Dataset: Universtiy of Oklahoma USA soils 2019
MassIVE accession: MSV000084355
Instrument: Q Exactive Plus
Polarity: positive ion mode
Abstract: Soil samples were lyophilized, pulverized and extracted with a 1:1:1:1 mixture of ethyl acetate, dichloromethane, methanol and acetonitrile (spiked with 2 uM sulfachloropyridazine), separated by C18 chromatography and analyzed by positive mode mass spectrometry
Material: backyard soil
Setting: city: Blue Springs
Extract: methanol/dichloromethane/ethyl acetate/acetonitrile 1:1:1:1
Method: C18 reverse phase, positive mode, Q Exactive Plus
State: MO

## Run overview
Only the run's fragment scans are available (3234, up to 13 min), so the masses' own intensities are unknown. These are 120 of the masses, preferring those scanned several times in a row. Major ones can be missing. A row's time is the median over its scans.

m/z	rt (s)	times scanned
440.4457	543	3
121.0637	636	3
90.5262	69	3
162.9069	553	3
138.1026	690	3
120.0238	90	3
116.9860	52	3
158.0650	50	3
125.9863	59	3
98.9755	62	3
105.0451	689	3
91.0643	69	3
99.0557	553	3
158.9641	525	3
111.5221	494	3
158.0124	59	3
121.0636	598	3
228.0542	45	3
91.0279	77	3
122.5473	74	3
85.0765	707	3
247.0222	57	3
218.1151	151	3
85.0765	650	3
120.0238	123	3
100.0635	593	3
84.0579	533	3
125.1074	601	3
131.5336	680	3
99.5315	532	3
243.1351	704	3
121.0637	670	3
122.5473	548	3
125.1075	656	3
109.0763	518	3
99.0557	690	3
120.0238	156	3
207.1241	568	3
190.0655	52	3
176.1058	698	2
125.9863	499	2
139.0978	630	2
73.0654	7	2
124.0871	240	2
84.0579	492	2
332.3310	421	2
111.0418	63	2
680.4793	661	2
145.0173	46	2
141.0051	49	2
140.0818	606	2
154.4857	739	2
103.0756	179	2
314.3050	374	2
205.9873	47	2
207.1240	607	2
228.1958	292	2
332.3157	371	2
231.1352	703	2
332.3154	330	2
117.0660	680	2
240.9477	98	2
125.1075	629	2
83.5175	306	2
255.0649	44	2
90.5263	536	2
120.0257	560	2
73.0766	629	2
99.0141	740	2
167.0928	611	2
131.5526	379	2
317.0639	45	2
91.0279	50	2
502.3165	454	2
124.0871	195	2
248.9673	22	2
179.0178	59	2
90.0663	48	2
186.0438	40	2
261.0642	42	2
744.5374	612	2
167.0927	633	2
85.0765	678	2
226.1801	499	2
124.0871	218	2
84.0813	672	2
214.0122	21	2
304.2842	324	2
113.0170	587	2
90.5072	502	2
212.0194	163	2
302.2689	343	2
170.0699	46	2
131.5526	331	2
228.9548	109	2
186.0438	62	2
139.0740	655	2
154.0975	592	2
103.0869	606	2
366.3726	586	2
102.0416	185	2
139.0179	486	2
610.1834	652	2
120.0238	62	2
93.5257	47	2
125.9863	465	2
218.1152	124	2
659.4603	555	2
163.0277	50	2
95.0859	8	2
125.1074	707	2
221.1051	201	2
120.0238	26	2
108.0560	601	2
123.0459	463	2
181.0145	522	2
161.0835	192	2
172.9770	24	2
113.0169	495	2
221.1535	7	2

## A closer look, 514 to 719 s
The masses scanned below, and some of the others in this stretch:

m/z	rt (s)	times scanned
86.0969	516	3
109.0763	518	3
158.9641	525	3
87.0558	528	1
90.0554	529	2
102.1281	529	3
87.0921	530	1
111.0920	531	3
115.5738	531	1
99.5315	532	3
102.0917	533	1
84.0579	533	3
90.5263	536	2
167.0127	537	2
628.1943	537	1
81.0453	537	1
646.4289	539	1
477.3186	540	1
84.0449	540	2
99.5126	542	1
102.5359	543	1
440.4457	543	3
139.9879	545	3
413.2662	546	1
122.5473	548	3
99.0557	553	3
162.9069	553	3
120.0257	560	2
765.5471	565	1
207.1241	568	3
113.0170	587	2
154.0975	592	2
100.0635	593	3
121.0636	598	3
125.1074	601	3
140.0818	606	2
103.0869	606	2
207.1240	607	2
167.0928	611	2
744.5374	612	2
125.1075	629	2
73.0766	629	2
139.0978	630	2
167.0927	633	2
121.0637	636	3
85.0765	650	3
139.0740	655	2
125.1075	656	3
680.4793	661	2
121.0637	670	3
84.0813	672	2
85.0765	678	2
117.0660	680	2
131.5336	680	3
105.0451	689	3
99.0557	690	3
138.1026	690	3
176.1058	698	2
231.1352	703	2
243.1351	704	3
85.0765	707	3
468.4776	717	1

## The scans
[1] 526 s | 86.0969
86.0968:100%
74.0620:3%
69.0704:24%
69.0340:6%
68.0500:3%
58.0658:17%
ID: C5H12N+; most likely C5H11N as [M+H]+. No structure assigned.
Peak assignments: 58.0658 = C3H8N+ (C2H4 lost); 69.0704 = C5H9+ (NH3 lost); 86.0968 = C5H12N+ (precursor)
Structure candidates for C5H11N [M+H]+, most likely first: 20% Piperidine, C1CCNCC1; 10% 3-methylbutan-1-imine, CC(C)CC=N; 4% 2-methylbutan-1-imine, CCC(C)C=N; 66% other

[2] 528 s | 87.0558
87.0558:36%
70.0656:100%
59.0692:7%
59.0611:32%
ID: The ion is C3H7N2O+. A better scan would help confirm this.

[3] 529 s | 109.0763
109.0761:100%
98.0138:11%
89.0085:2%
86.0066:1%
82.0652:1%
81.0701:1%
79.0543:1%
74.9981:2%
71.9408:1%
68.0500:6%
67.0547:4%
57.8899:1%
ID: The ion is C6H9N2+.

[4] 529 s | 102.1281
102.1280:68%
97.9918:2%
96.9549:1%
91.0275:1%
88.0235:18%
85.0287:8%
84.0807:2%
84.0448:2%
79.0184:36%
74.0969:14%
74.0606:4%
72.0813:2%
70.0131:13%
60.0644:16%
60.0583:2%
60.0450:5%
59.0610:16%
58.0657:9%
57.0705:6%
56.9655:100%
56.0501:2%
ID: The ion is C6H16N+. A better scan would help confirm this. Some main peaks are unassigned, so the spectrum may be mixed.

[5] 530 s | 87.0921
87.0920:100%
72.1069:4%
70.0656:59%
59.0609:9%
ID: C4H11N2+; most likely C4H10N2 as [M+H]+. No structure assigned.
Peak assignments: 59.0609 = C2H7N2+ (C2H4 lost); 70.0656 = C4H8N+ (NH3 lost); 87.0920 = C4H11N2+ (precursor)
Structure candidates for C4H10N2 [M+H]+, most likely first: 25% 2-methylcyclopropane-1,1-diamine, CC1CC1(N)N; 11% 3-iminobutan-2-amine, CC(=N)C(C)N; 4% but-2-ene-2,3-diamine, CC(N)=C(C)N; 60% other

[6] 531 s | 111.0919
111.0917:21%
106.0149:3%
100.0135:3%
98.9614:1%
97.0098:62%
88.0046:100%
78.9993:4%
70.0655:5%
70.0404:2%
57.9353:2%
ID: The ion is C6H11N2+. A better scan would help confirm this. Some main peaks are unassigned, so the spectrum may be mixed.

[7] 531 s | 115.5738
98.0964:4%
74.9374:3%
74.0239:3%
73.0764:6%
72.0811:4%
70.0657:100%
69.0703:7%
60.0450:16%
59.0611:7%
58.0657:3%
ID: Not annotated.

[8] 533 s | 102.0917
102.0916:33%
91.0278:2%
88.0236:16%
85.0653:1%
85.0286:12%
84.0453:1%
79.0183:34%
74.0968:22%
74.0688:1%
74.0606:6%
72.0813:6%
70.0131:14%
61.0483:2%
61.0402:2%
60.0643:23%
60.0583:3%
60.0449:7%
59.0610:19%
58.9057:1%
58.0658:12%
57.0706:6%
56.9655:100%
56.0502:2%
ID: The ion is C5H12NO+. A better scan would help confirm this. Some main peaks are unassigned, so the spectrum may be mixed.

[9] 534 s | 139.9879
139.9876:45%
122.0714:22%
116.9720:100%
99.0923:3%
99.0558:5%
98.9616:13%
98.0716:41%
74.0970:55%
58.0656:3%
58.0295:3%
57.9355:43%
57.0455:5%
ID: No annotation.

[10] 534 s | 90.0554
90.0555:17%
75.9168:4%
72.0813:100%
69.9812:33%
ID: The ion is C3H8NO2+. A better scan would help confirm this. Some main peaks are unassigned, so the spectrum may be mixed.

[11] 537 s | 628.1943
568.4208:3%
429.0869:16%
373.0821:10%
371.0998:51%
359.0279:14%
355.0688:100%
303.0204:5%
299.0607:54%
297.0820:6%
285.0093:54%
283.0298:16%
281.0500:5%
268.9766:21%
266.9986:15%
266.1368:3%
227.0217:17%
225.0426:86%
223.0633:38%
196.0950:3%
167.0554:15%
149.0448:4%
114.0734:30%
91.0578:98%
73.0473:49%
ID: Reads as siloxane background ion.

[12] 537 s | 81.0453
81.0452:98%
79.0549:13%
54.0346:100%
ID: C4H5N2+; most likely C4H4N2 as [M+H]+. No structure assigned. A better scan would help confirm this.
Peak assignments: 54.0346 = C3H4N+ (HCN lost); 81.0452 = C4H5N2+ (precursor)
Structure candidates for C4H4N2 [M+H]+, most likely first: 13% Pyrazine, c1cnccn1; 13% Pyrimidine, c1cncnc1; 4% Pyridazine, c1ccnnc1; 70% other

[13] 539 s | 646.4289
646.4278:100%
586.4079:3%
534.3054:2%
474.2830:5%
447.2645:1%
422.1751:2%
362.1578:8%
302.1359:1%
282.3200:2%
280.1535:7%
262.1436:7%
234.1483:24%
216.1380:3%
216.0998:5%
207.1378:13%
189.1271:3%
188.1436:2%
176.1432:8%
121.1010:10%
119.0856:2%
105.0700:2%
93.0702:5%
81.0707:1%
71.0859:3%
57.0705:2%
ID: Best ion formula, uncertain: C35H61NNaO8+. A better scan would help confirm this.
Peak assignments: 57.0705 = C4H9+; 71.0859 = C5H11+; 81.0707 = C6H9+; 93.0702 = C7H9+; 105.0700 = C8H9+; 119.0856 = C9H11+; 121.1010 = C9H13+; 176.1432 = C12H18N+; 188.1436 = C13H18N+; 189.1271 = C13H17O+; 207.1378 = C13H19O2+; 216.0998 = C11H15NNaO2+; 216.1380 = C14H18NO+; 234.1483 = C14H20NO2+; 262.1436 = C15H20NO3+; 302.1359 = C15H21NNaO4+; 362.1578 = C17H25NNaO6+; 474.2830 = C25H41NNaO6+ (C10H20O2 lost); 534.3054 = C27H45NNaO8+ (C8H16 lost); 586.4079 = C33H57NNaO6+ (C2H4O2 lost); 646.4278 = C35H61NNaO8+ (precursor)

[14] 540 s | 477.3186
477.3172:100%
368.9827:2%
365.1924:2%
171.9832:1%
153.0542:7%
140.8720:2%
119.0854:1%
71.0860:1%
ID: Fragments with one fitting formula: 119.0854 C9H11+, 71.0860 C5H11+.

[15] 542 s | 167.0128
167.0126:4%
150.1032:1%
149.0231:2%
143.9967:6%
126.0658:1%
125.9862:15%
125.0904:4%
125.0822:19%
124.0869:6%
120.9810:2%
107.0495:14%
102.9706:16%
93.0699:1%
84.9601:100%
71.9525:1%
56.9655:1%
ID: Reads as inorganic or metal-containing ion.

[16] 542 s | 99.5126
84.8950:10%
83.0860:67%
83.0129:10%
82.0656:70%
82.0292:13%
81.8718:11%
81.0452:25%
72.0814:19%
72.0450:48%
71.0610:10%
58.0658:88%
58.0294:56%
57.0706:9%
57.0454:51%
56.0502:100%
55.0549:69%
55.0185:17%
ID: Unassigned.

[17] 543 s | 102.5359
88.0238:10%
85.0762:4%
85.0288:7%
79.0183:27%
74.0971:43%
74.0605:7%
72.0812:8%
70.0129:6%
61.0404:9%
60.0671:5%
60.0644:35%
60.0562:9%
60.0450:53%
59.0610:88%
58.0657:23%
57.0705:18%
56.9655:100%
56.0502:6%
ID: Unknown.

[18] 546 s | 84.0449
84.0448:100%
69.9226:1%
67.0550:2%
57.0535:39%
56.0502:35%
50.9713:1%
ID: Best ion formula, uncertain: C4H6NO+. This spectrum alone may not be enough to confirm it.

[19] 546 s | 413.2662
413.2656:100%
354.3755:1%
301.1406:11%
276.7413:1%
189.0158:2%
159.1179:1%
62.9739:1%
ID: [M+Na]+ of C24H38O4; a weak lead is Dioctyl Phthalate, CCCCCCCCOC(=O)c1ccccc1C(=O)OCCCCCCCC or something close to it. Class: Benzene and substituted derivatives.
Peak assignments: 159.1179 = C12H15+; 189.0158 = C8H6NaO4+; 301.1406 = C16H22NaO4+ (C8H16 lost); 413.2656 = C24H38NaO4+ (precursor)

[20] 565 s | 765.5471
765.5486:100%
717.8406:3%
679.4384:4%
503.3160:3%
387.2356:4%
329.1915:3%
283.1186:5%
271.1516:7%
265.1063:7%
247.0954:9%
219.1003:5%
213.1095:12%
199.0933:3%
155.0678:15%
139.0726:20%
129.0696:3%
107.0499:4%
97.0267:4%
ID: Best ion formula, uncertain: C42H78NaO10+. This ion alone may not settle the call.
Peak assignments: 97.0267 = C3H6NaO2+; 107.0499 = C7H7O+; 129.0696 = C10H9+; 139.0726 = C6H12NaO2+; 155.0678 = C6H12NaO3+; 213.1095 = C9H18NaO4+; 219.1003 = C11H16NaO3+; 247.0954 = C12H16NaO4+; 271.1516 = C12H24NaO5+; 283.1186 = C14H19O6+; 329.1915 = C24H25O+; 387.2356 = C18H36NaO7+; 679.4384 = C36H64NaO10+ (C6H14 lost); 765.5486 = C42H78NaO10+ (precursor)

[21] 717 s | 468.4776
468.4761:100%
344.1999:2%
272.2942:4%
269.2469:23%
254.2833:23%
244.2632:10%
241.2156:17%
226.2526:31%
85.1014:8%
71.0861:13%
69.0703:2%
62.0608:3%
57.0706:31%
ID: Level 4: C30H61NO2 | [M+H]+.
Peak assignments: 57.0706 = C4H9+; 62.0608 = C2H8NO+; 69.0703 = C5H9+; 71.0861 = C5H11+; 85.1014 = C6H13+; 226.2526 = C15H32N+; 241.2156 = C15H29O2+; 244.2632 = C15H34NO+; 254.2833 = C17H36N+; 269.2469 = C17H33O2+ (C13H29N lost); 272.2942 = C17H38NO+ (C13H24O lost); 468.4761 = C30H62NO2+ (precursor)

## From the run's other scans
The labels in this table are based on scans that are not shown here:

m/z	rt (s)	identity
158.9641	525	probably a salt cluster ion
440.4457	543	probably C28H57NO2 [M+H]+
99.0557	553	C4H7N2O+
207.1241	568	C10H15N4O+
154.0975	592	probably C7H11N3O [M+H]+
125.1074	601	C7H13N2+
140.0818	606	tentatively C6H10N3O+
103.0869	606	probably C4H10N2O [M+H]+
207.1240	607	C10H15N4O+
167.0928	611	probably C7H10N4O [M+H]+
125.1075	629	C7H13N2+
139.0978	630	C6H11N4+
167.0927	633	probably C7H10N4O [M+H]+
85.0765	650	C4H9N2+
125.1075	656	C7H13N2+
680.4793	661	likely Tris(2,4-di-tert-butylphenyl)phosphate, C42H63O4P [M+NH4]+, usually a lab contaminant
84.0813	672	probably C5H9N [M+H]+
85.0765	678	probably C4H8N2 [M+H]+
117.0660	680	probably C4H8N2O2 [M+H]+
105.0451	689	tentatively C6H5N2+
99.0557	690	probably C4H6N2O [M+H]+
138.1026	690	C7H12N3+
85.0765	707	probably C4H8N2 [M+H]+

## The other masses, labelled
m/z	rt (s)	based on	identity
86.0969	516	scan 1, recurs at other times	probably C5H11N [M+H]+ (perhaps background, or a peak's tail)
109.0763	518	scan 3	probably C6H9N2+
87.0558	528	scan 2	probably C3H7N2O+
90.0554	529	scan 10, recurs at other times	probably C3H8NO2+ (the spectrum may be mixed) (perhaps background, or a peak's tail)
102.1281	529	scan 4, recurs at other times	probably C6H16N+ (the spectrum may be mixed) (perhaps background, or a peak's tail)
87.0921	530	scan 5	probably C4H10N2 [M+H]+
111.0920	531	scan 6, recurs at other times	probably C6H11N2+ (the spectrum may be mixed) (perhaps background, or a peak's tail)
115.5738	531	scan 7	unknown
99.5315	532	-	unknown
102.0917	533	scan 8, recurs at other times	probably C5H12NO+ (the spectrum may be mixed) (perhaps background, or a peak's tail)
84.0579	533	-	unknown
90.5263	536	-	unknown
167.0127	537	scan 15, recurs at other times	probably an inorganic or metal-containing ion (perhaps background, or a peak's tail)
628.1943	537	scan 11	probably a siloxane background ion
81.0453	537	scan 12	probably C4H4N2 [M+H]+
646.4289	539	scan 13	tentatively C35H61NNaO8+
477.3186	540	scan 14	unknown
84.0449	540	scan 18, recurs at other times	tentatively C4H6NO+ (perhaps background, or a peak's tail)
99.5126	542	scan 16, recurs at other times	unknown (perhaps background, or a peak's tail)
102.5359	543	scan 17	unknown
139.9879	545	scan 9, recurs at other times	unknown (perhaps background, or a peak's tail)
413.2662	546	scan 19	tentatively Dioctyl Phthalate or an isomer, C24H38O4 [M+Na]+, usually a lab contaminant
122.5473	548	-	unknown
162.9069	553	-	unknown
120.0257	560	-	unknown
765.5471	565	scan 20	tentatively C42H78NaO10+
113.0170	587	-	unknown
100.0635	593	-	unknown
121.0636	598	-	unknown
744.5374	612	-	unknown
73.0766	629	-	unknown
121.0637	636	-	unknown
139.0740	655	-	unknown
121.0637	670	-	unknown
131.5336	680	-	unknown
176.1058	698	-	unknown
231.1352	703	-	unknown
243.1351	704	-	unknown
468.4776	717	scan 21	probably C30H61NO2 [M+H]+